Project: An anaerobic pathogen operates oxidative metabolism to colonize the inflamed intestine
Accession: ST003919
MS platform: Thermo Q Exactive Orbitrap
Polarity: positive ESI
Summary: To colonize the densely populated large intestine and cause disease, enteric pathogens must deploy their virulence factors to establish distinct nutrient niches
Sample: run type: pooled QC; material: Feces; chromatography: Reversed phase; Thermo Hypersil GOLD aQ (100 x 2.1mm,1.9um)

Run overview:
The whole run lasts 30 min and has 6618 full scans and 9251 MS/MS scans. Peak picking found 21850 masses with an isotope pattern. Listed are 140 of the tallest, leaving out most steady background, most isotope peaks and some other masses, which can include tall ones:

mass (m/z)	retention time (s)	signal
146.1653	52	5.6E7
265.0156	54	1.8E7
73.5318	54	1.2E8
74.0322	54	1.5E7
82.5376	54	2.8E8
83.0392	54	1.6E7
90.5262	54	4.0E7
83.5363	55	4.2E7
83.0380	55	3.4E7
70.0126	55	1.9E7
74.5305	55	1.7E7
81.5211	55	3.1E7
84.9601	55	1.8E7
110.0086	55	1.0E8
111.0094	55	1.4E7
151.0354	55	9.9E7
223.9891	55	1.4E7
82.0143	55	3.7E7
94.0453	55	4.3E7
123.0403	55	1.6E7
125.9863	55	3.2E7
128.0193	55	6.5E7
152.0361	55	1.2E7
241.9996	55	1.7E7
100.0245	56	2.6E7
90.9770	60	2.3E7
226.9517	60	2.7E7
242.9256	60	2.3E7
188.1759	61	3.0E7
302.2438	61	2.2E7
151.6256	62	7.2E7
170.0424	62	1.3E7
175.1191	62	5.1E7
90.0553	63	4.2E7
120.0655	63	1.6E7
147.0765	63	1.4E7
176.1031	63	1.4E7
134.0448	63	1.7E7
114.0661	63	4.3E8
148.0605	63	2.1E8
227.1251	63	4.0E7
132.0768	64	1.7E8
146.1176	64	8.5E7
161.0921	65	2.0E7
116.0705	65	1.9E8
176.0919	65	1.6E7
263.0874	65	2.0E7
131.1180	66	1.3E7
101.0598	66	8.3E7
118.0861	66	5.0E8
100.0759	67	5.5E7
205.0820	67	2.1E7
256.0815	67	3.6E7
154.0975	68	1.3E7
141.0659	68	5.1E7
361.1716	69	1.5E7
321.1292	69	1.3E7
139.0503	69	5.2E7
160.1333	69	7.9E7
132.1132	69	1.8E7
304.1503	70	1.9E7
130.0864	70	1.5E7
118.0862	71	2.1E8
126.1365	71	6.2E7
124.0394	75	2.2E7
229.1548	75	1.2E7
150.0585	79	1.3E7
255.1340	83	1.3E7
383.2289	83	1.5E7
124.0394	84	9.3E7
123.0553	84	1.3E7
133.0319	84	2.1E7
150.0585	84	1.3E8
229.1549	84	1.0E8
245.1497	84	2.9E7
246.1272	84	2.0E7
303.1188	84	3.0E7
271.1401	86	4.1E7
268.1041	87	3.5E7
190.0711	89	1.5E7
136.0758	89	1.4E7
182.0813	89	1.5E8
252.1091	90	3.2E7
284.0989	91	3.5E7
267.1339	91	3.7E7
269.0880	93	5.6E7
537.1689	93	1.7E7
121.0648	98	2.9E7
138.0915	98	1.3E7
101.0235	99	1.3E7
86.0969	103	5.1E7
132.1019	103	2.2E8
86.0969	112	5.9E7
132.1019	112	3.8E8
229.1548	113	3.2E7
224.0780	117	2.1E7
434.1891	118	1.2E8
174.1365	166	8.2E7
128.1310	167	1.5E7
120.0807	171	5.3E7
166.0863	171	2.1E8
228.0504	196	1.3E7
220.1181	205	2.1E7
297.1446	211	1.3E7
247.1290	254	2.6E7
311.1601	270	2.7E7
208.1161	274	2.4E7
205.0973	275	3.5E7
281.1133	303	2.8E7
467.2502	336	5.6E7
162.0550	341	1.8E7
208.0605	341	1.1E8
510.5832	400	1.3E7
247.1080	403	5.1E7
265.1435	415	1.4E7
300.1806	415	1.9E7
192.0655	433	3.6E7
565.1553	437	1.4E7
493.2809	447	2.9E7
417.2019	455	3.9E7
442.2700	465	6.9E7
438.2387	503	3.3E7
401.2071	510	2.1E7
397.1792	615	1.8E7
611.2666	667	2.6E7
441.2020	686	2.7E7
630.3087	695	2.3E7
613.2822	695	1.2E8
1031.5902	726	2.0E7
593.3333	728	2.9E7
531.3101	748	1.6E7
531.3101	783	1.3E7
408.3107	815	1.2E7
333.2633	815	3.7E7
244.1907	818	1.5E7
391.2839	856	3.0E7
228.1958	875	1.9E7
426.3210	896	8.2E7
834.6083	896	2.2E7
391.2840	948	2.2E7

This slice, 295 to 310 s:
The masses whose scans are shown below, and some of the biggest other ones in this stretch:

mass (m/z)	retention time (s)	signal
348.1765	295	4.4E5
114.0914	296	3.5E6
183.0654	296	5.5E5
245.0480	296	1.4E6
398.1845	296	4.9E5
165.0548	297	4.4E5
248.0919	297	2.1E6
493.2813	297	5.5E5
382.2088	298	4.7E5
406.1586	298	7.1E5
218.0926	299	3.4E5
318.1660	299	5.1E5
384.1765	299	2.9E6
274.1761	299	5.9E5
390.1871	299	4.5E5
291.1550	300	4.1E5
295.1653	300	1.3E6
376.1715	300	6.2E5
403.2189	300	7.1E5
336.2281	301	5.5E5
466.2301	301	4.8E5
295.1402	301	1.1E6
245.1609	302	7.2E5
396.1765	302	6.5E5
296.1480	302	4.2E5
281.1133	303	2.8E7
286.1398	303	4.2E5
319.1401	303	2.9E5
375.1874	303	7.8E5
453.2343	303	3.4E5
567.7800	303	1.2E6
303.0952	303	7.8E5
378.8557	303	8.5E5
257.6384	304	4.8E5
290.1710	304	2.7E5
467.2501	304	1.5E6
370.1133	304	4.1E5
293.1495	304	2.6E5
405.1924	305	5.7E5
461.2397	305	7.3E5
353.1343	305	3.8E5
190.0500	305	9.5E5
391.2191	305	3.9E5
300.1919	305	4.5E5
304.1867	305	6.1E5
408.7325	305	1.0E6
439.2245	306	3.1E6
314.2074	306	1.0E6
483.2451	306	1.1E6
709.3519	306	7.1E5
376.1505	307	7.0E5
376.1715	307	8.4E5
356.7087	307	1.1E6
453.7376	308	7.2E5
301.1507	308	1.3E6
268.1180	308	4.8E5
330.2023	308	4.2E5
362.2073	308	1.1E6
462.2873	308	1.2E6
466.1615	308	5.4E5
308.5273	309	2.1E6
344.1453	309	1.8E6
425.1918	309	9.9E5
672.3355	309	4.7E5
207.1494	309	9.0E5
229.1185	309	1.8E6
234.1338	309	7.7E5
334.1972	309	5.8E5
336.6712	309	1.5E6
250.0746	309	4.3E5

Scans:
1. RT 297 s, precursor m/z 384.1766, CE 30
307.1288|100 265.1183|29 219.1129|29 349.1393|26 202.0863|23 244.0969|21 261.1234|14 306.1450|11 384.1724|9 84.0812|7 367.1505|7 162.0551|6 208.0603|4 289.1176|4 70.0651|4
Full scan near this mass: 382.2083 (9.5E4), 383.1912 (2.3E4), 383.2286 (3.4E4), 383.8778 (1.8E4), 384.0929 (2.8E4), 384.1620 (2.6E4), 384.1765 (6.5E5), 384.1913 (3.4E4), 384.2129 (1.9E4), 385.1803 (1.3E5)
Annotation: Assigned ions: 349.1393 C17H21N2O6+, 307.1288 C15H19N2O5+, 265.1183 C13H17N2O4+, 244.0969 C14H14NO3+, 219.1129 C12H15N2O2+, 202.0863 C12H12NO2+. Ion formula C17H26N3O7+; adduct and structure open. Estimated probability 0.94. Class: Carboxylic acids and derivatives.

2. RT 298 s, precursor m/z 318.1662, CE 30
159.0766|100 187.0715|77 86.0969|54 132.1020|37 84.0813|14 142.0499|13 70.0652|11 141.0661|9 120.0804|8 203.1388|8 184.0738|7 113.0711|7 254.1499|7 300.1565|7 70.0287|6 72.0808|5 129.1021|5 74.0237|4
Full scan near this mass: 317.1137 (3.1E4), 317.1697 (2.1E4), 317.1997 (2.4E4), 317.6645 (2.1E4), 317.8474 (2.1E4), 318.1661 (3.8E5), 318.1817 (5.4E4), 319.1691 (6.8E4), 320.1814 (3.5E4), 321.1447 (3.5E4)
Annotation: Assigned ions: 187.0715 C7H11N2O4+, 159.0766 C6H11N2O3+, 86.0969 C5H12N+. Ion C13H24N3O6+, likely [M+H]+ of C13H23N3O6; structure open. Estimated probability 0.96.
Possible structures for C13H23N3O6 [M+H]+ (probability): 0.18 Asp-Ala-Leu, CC(C)CC(NC(=O)C(C)NC(=O)C(N)CC(=O)O)C(=O)O; 0.11 Asp-Ala-Ile, CCC(C)C(NC(=O)C(C)NC(=O)C(N)CC(=O)O)C(=O)O; 0.71 something else

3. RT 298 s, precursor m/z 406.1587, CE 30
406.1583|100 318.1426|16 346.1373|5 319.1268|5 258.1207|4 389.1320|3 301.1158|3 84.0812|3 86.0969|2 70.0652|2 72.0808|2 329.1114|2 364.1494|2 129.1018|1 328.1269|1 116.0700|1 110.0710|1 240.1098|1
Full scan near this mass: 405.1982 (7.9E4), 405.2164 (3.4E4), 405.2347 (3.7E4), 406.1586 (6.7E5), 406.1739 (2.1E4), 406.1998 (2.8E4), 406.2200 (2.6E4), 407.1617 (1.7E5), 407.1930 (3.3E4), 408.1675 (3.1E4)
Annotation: Ion formula C17H25N3NaO7+; adduct and structure open. Estimated probability 0.92. Class: Carboxylic acids and derivatives. Another ion of the same compound would help confirm this.

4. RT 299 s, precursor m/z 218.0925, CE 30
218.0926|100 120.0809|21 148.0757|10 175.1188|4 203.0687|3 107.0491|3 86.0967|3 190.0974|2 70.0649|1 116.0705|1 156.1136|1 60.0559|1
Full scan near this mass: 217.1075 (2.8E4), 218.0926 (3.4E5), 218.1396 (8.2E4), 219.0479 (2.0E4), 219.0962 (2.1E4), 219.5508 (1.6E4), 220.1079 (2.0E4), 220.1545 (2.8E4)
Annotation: Assigned product ions: 190.0974 C10H12N3O+, 148.0757 C9H10NO+, 120.0809 C8H10N+, 107.0491 C7H7O+. Ion C11H12N3O2+, likely [M+H]+ of C11H11N3O2; structure open. Estimated probability 0.97.
Possible structures for C11H11N3O2 [M+H]+ (probability): 0.13 CN1C(=N)NC(=O)C1=Cc1ccc(O)cc1; 0.87 something else

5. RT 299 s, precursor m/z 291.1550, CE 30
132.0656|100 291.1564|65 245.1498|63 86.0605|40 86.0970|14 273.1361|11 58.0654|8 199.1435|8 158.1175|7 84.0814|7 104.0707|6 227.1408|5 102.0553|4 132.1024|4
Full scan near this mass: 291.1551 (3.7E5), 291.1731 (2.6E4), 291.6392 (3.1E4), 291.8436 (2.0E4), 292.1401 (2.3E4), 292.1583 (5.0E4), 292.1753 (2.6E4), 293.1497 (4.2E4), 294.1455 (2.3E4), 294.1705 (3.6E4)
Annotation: Assigned ions: 245.1498 C11H21N2O4+, 132.0656 C5H10NO3+, 86.0605 C4H8NO+. Ion C12H23N2O6+, likely [M+H]+ of C12H22N2O6; structure open. Estimated probability 0.99. Class: Carboxylic acids and derivatives.

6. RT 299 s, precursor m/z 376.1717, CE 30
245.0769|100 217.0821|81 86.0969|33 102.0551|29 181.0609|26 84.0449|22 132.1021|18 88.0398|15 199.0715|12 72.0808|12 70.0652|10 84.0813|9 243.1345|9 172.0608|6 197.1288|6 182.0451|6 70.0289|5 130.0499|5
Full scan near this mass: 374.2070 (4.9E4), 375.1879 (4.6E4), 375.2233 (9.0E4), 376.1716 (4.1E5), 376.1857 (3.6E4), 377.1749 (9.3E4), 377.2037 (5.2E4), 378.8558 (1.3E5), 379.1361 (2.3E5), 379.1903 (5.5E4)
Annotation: Assigned ions: 245.0769 C9H13N2O6+, 217.0821 C8H13N2O5+, 102.0551 C4H8NO2+, 86.0969 C5H12N+. Ion C15H26N3O8+, likely [M+H]+ of C15H25N3O8; structure open. Estimated probability 0.98. Class: Polypeptides.
Possible structures for C15H25N3O8 [M+H]+ (probability): 0.10 Asp-Glu-Leu, CC(C)CC(NC(=O)C(CCC(=O)O)NC(=O)C(N)CC(=O)O)C(=O)O; 0.07 Asp-Glu-Ile, CCC(C)C(NC(=O)C(CCC(=O)O)NC(=O)C(N)CC(=O)O)C(=O)O; 0.04 Glu-Asp-Ile, CCC(C)C(NC(=O)C(CC(=O)O)NC(=O)C(N)CCC(=O)O)C(=O)O; 0.79 something else

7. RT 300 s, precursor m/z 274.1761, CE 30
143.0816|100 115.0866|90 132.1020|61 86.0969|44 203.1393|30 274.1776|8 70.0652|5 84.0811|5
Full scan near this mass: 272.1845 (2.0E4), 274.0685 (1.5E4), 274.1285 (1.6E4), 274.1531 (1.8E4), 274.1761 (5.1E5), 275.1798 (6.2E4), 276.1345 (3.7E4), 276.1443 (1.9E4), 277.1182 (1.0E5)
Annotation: Fragments: 143.0816 C6H11N2O2+, 132.1020 C6H14NO2+, 115.0866 C5H11N2O+. Ion C12H24N3O4+, likely [M+H]+ of C12H23N3O4; structure open. Estimated probability 1.00.
Possible structures for C12H23N3O4 [M+H]+ (probability): 0.19 Ala-Ala-Leu, CC(C)CC(NC(=O)C(C)NC(=O)C(C)N)C(=O)O; 0.14 Ala-Ala-Ile, CCC(C)C(NC(=O)C(C)NC(=O)C(C)N)C(=O)O; 0.67 something else

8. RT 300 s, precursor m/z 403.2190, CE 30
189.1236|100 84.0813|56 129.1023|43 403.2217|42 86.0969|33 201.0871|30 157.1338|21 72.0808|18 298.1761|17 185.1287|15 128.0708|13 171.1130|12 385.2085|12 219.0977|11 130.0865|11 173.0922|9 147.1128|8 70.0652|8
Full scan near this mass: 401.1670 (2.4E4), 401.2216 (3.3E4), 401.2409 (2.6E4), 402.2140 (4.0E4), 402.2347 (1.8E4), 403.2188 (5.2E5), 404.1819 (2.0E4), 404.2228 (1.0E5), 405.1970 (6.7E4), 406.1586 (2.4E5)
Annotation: Fragments: 201.0871 C8H13N2O4+, 189.1236 C8H17N2O3+, 157.1338 C8H17N2O+, 129.1023 C6H13N2O+, 86.0969 C5H12N+, 84.0813 C5H10N+. Ion C17H31N4O7+, likely [M+H]+ of C17H30N4O7; structure open. Estimated probability 0.99. Class: Carboxylic acids and derivatives.

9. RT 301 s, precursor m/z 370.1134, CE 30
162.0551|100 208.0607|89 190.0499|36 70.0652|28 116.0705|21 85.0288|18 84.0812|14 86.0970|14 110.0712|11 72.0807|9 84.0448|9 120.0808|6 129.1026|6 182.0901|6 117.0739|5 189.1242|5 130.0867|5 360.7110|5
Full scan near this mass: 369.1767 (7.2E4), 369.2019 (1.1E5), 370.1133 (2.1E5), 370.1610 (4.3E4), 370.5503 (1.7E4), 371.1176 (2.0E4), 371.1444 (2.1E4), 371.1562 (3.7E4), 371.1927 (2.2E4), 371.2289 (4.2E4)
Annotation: Fragments: 208.0607 C10H10NO4+, 162.0551 C9H8NO2+. Ion C16H20NO9+, likely [M+H]+ of C16H19NO9; structure open. Estimated probability 0.97.
Possible structures for C16H19NO9 [M+H]+ (probability): 0.21 7-hydroxy-2-oxindole-3-acetic acid beta-glucoside, O=C(O)CC1C(=O)Nc2c(OC3OC(CO)C(O)C(O)C3O)cccc21; 0.79 something else

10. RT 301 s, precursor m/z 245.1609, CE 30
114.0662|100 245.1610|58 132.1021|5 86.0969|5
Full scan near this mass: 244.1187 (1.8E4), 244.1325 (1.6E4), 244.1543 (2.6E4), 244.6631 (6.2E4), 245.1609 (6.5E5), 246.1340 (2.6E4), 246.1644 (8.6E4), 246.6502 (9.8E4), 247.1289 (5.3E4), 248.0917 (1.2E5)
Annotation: Fragments: 132.1021 C6H14NO2+, 114.0662 C4H8N3O+, 86.0969 C5H12N+. Ion C10H21N4O3+, likely [M+H]+ of C10H20N4O3; structure open. Estimated probability 0.99.
Possible structures for C10H20N4O3 [M+H]+ (probability): 0.11 CCC(C)C(NC(=O)CN(C)C(=N)N)C(=O)O; 0.10 CC(C)CC(NC(=O)CN(C)C(=N)N)C(=O)O; 0.79 something else

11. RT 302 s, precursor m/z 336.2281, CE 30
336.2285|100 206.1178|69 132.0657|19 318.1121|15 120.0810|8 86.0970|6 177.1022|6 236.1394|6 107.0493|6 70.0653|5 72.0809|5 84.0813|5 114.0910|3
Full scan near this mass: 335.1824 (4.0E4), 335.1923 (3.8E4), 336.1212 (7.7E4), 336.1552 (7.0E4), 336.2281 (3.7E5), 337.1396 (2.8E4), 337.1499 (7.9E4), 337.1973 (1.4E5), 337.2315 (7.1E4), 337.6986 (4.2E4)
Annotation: Assigned ions: 206.1178 C12H16NO2+, 132.0657 C5H10NO3+. Ion C18H30N3O3+, likely [M+H]+ of C18H29N3O3; structure open. Estimated probability 0.77.

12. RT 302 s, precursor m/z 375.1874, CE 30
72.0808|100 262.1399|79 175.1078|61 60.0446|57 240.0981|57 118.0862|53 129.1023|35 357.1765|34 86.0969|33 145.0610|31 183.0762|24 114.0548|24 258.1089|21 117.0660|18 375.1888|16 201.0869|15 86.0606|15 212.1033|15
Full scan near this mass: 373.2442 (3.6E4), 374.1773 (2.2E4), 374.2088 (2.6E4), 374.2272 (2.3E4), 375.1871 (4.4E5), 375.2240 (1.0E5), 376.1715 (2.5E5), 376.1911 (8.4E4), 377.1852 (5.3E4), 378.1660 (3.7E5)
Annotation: Assigned product ions: 262.1399 C10H20N3O5+, 72.0808 C4H10N+. Ion C15H27N4O7+, likely [M+H]+ of C15H26N4O7; structure open. Estimated probability 0.99.
Possible structures for C15H26N4O7 [M+H]+ (probability): 0.20 CC(=O)NC(C)C(=O)NC(CO)C(=O)NCC(=O)NC(C(=O)O)C(C)C (in silico); 0.80 something else

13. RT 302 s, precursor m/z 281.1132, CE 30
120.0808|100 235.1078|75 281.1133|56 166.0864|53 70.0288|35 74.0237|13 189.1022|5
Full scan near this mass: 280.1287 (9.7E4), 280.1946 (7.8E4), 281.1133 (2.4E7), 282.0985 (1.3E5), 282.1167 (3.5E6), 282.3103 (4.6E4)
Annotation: Peaks explained: 235.1078 C12H15N2O3+, 166.0864 C9H12NO2+, 120.0808 C8H10N+. Ion formula C13H17N2O5+; adduct and structure open. Possibly formed in the source. Estimated probability 1.00.

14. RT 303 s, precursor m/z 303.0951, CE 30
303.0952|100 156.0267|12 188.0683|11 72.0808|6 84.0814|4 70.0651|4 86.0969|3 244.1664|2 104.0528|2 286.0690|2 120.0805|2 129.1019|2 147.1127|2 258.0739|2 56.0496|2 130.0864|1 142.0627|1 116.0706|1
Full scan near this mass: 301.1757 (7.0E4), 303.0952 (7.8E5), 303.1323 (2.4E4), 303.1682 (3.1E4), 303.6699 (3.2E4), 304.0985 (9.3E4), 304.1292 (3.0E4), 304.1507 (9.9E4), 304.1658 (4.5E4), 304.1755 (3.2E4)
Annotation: Mass differences fit NH3 to 286.0690, CH3NO to 258.0739. Assigned product ions: 188.0683 C9H11NNaO2+, 156.0267 C4H7NNaO4+, 86.0969 C5H12N+, 84.0814 C5H10N+, 72.0808 C4H10N+, 70.0651 C4H8N+. Tentatively beta-aspartyl-phenylalanine, NC(CC(=O)NC(Cc1ccccc1)C(=O)O)C(=O)O or a related isomer (C13H16N2O5, [M+Na]+). Estimated probability 0.50.
Possible structures for C13H16N2O5 [M+Na]+ (probability): 0.27 beta-aspartyl-phenylalanine, NC(CC(=O)NC(Cc1ccccc1)C(=O)O)C(=O)O; 0.03 Asp-Phe, NC(CC(=O)O)C(=O)NC(Cc1ccccc1)C(=O)O; 0.70 something else

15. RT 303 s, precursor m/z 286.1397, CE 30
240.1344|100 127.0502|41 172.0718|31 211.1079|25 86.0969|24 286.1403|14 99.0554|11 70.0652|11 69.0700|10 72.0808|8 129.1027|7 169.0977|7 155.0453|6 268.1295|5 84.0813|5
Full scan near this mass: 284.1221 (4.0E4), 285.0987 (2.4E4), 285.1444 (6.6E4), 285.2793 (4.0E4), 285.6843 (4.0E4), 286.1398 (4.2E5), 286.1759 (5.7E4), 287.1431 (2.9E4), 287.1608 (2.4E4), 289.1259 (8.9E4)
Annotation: Assigned product ions: 240.1344 C11H18N3O3+, 211.1079 C10H15N2O3+, 172.0718 C6H10N3O3+, 127.0502 C5H7N2O2+, 99.0554 C4H7N2O+, 86.0969 C5H12N+. Tentative composition C12H20N3O5+. Estimated probability 0.78.

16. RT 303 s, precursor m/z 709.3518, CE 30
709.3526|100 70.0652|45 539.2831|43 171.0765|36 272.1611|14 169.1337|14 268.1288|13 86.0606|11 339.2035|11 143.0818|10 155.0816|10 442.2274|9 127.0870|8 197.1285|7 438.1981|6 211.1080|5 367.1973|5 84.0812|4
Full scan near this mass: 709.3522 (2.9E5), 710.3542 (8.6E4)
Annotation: Peaks explained: 539.2831 C24H39N6O8+, 70.0652 C4H8N+. Ion C31H49N8O11+, likely [M+H]+ of C31H48N8O11; structure open. Estimated probability 0.93.

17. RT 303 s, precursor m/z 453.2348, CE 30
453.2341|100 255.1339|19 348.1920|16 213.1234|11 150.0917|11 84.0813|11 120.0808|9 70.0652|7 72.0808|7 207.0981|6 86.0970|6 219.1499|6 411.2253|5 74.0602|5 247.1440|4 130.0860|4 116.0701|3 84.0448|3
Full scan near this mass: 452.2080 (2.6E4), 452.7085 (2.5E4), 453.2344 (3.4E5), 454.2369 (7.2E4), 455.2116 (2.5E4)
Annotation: Peaks explained: 348.1920 C18H26N3O4+, 255.1339 C12H19N2O4+. Ion C21H33N4O7+, likely [M+H]+ of C21H32N4O7; structure open. Estimated probability 0.96.

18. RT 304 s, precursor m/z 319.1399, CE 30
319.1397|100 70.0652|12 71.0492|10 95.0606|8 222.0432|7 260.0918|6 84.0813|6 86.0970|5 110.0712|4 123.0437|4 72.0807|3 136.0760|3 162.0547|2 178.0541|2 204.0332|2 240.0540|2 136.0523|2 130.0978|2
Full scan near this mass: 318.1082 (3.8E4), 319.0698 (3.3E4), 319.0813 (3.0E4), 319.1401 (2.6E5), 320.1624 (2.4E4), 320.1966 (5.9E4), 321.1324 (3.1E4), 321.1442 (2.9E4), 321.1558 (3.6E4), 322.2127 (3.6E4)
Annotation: Tentative composition C15H19N4O4+. Another ion of the same compound would help confirm this. Estimated probability 0.63.

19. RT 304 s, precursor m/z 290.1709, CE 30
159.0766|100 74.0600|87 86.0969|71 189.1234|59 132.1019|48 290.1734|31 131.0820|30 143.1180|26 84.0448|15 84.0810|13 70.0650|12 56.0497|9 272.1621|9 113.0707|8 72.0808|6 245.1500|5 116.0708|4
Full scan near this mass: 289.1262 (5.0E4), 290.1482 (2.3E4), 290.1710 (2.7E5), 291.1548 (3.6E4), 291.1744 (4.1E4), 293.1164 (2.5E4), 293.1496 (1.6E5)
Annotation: Fragments: 189.1234 C8H17N2O3+, 159.0766 C6H11N2O3+, 86.0969 C5H12N+, 74.0600 C3H8NO+. Ion C12H24N3O5+, likely [M+H]+ of C12H23N3O5; structure open. Estimated probability 0.99.
Possible structures for C12H23N3O5 [M+H]+ (probability): 0.29 Thr-Gly-Leu, CC(C)CC(NC(=O)CNC(=O)C(N)C(C)O)C(=O)O; 0.13 Thr-Gly-Ile, CCC(C)C(NC(=O)CNC(=O)C(N)C(C)O)C(=O)O; 0.58 something else

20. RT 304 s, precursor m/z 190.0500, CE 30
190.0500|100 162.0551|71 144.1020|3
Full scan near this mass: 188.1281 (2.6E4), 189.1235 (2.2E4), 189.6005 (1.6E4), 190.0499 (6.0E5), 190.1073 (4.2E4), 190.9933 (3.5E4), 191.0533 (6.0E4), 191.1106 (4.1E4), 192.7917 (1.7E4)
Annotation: Ion formula C10H8NO3+; adduct and structure open. Estimated probability 0.99.

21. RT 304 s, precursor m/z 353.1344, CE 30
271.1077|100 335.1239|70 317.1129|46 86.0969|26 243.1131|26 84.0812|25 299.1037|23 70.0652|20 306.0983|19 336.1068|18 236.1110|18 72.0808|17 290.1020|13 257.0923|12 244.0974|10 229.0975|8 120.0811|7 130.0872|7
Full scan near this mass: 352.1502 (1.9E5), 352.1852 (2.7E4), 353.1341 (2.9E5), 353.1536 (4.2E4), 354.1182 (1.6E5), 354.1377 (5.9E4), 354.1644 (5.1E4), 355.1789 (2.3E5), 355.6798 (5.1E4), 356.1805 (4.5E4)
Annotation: Ion formula C16H21N2O7+; adduct and structure open. Estimated probability 0.93.

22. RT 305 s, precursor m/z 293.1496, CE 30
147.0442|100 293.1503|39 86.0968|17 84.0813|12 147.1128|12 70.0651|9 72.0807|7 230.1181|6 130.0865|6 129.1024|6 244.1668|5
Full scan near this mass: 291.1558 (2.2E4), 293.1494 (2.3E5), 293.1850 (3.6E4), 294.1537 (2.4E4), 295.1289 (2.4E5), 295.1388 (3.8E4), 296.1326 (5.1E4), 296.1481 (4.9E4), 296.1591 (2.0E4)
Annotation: Peaks explained: 147.0442 C9H7O2+, 86.0968 C5H12N+. Ion C15H21N2O4+, likely [M+H]+ of C15H20N2O4; structure open. Estimated probability 0.96.
Possible structures for C15H20N2O4 [M+H]+ (probability): 0.25 NC(CCCCNC(=O)C=Cc1ccc(O)cc1)C(=O)O (in silico); 0.75 something else

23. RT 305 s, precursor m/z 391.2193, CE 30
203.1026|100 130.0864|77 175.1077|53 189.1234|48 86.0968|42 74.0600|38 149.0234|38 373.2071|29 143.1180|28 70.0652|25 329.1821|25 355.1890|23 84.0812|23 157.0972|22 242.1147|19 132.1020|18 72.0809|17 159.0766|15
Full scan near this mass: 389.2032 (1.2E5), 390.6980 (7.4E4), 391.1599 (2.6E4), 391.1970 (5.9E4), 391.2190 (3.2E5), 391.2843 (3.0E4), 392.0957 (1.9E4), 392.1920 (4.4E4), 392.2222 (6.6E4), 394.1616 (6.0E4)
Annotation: Fragments: 203.1026 C8H15N2O4+, 189.1234 C8H17N2O3+, 175.1077 C7H15N2O3+, 130.0864 C6H12NO2+, 86.0968 C5H12N+, 74.0600 C3H8NO+. Ion C16H31N4O7+, likely [M+H]+ of C16H30N4O7; structure open. Estimated probability 0.94. Class: Polypeptides.
Possible structures for C16H30N4O7 [M+H]+ (probability): 0.05 CCC(C)C(NC(=O)CNC(=O)C(NC(=O)C(N)C(C)O)C(C)O)C(=O)O (in silico); 0.05 CC(C)CC(NC(=O)CNC(=O)C(NC(=O)C(N)C(C)O)C(C)O)C(=O)O (in silico); 0.90 something else

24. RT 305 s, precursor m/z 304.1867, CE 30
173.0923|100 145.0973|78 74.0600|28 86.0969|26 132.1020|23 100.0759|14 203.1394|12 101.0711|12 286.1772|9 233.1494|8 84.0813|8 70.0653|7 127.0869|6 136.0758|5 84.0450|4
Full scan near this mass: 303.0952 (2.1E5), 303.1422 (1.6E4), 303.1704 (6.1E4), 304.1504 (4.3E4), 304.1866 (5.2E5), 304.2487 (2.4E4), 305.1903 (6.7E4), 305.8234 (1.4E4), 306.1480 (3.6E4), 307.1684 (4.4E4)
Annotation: Peaks explained: 173.0923 C7H13N2O3+, 145.0973 C6H13N2O2+, 132.1020 C6H14NO2+, 100.0759 C5H10NO+, 86.0969 C5H12N+, 74.0600 C3H8NO+. Ion C13H26N3O5+, likely [M+H]+ of C13H25N3O5; structure open. Estimated probability 0.99.
Possible structures for C13H25N3O5 [M+H]+ (probability): 0.11 Ala-Thr-Leu, CC(C)CC(NC(=O)C(NC(=O)C(C)N)C(C)O)C(=O)O; 0.06 Thr-Ala-Leu, CC(C)CC(NC(=O)C(C)NC(=O)C(N)C(C)O)C(=O)O; 0.04 Ala-Thr-Ile, CCC(C)C(NC(=O)C(NC(=O)C(C)N)C(C)O)C(=O)O; 0.79 something else

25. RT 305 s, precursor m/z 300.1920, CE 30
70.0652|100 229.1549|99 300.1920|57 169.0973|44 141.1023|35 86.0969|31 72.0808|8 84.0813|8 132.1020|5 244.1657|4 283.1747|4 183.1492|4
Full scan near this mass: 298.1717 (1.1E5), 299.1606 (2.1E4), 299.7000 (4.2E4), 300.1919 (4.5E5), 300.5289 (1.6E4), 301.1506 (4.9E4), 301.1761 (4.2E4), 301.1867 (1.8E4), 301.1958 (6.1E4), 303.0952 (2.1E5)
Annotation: Assigned ions: 229.1549 C11H21N2O3+, 169.0973 C8H13N2O2+, 141.1023 C7H13N2O+, 70.0652 C4H8N+. Level 3: related to the [M+H]+ ion of diprotin A, CCC(C)C(N)C(=O)N1CCCC1C(=O)NC(C(=O)O)C(C)CC, with -C3H6 (-42.0470 Da). Ion C14H26N3O4+, neutral C14H25N3O4.

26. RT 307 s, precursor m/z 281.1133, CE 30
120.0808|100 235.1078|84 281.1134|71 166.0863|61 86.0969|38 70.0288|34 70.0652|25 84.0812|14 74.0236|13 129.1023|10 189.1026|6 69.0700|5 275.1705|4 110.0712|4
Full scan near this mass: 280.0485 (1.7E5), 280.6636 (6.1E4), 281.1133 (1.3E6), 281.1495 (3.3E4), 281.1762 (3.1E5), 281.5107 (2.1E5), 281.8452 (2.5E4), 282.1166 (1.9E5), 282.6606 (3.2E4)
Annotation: Appears at about the same time as scan 14, and the two masses fit one molecule, C13H16N2O5, as [M+Na]+ there and [M+H]+ here. So this ion is probably C13H17N2O5+.

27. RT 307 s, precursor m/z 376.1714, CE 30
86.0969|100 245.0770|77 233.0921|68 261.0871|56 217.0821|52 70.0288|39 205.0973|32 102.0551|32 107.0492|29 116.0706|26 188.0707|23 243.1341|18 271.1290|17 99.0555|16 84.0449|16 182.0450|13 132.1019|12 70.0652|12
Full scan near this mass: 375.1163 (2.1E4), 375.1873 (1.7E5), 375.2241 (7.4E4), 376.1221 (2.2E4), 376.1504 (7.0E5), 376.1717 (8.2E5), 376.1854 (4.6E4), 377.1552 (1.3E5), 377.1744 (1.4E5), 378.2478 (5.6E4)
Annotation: Fragment formulas: 261.0871 C13H13N2O4+, 245.0770 C9H13N2O6+, 233.0921 C12H13N2O3+, 217.0821 C8H13N2O5+, 86.0969 C5H12N+, 70.0288 C3H4NO+. Ion C15H26N3O8+, likely [M+H]+ of C15H25N3O8; structure open. Estimated probability 0.92.
Possible structures for C15H25N3O8 [M+H]+ (probability): 0.09 Asp-Glu-Ile, CCC(C)C(NC(=O)C(CCC(=O)O)NC(=O)C(N)CC(=O)O)C(=O)O; 0.08 Asp-Glu-Leu, CC(C)CC(NC(=O)C(CCC(=O)O)NC(=O)C(N)CC(=O)O)C(=O)O; 0.83 something else

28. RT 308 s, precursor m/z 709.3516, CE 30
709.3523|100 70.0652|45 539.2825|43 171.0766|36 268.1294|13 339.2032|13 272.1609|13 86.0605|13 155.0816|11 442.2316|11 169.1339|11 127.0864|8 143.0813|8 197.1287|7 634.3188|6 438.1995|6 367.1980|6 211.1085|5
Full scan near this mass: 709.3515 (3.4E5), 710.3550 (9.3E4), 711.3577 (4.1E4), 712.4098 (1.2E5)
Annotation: Assigned ions: 539.2825 C24H39N6O8+, 272.1609 C12H22N3O4+, 268.1294 C12H18N3O4+, 171.0766 C7H11N2O3+, 86.0605 C4H8NO+, 70.0652 C4H8N+. Ion C31H49N8O11+, likely [M+H]+ of C31H48N8O11; structure open. Estimated probability 0.93. Class: Polypeptides.

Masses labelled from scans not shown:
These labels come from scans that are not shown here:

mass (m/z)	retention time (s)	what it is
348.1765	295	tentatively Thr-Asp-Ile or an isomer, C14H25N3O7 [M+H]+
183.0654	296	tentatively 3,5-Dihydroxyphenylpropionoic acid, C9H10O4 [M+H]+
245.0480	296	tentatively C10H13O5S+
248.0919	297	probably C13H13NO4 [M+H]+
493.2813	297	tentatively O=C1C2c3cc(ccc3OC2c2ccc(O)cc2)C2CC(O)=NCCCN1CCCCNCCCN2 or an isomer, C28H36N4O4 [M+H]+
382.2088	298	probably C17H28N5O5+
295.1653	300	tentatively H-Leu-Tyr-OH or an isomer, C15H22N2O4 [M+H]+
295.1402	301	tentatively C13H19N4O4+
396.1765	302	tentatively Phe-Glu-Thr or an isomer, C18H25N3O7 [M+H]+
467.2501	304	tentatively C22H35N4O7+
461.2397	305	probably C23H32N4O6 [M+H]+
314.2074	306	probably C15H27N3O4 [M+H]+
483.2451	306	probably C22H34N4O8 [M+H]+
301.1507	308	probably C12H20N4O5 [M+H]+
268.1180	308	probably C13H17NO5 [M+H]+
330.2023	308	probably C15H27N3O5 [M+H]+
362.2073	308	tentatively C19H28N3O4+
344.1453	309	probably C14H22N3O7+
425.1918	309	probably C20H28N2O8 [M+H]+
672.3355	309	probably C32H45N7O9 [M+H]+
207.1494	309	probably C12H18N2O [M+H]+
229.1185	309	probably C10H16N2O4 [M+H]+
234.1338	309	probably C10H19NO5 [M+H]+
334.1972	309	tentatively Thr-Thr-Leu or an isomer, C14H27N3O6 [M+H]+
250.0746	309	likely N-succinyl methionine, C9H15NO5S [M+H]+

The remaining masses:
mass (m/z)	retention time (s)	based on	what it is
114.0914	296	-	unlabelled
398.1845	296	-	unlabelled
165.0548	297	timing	probably [M+H-H2O]+ of the molecule that gives 183.0654 (tentatively 3,5-Dihydroxyphenylpropionoic acid)
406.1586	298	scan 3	probably C17H25N3NaO7+
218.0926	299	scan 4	probably C11H11N3O2 [M+H]+
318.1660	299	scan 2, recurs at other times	probably C13H23N3O6 [M+H]+ (perhaps background, or a peak's tail)
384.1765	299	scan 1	C17H26N3O7+
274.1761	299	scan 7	probably C12H23N3O4 [M+H]+
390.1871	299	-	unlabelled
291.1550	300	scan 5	probably C12H22N2O6 [M+H]+
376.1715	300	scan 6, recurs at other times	probably C15H25N3O8 [M+H]+ (perhaps background, or a peak's tail)
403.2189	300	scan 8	probably C17H30N4O7 [M+H]+
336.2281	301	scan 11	probably C18H29N3O3 [M+H]+
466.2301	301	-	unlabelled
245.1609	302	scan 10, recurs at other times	probably C10H20N4O3 [M+H]+ (perhaps background, or a peak's tail)
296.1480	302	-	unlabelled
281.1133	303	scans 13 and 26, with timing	probably [M+H]+ of the molecule that gives 303.0952 (tentatively beta-aspartyl-phenylalanine or an isomer)
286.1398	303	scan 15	tentatively C12H20N3O5+
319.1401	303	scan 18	tentatively C15H19N4O4+
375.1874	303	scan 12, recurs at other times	probably C15H26N4O7 [M+H]+ (perhaps background, or a peak's tail)
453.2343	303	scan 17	probably C21H32N4O7 [M+H]+
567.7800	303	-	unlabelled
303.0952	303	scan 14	tentatively beta-aspartyl-phenylalanine or an isomer, C13H16N2O5 [M+Na]+
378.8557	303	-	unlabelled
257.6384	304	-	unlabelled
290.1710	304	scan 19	probably C12H23N3O5 [M+H]+
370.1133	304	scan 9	probably C16H19NO9 [M+H]+
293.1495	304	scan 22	probably C15H20N2O4 [M+H]+
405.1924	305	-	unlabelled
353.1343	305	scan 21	C16H21N2O7+
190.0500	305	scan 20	C10H8NO3+
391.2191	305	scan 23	probably C16H30N4O7 [M+H]+
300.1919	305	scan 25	probably C14H25N3O4 [M+H]+
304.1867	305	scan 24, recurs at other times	probably C13H25N3O5 [M+H]+ (perhaps background, or a peak's tail)
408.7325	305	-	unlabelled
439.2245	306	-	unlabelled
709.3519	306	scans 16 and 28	probably C31H48N8O11 [M+H]+
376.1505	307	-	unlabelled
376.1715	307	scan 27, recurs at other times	probably C15H25N3O8 [M+H]+ (perhaps background, or a peak's tail)
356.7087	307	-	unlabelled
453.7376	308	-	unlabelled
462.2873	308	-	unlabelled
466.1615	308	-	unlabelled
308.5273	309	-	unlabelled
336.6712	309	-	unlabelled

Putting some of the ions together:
- At 296 s, 2 masses probably come from one molecule, tentatively 3,5-Dihydroxyphenylpropionoic acid (C9H10O4): 183.0654 [M+H]+ and 165.0548 [M+H-H2O]+.
- At 303 s, 2 masses probably come from one molecule, tentatively beta-aspartyl-phenylalanine or an isomer (C13H16N2O5): 303.0952 [M+Na]+ and 281.1133 [M+H]+.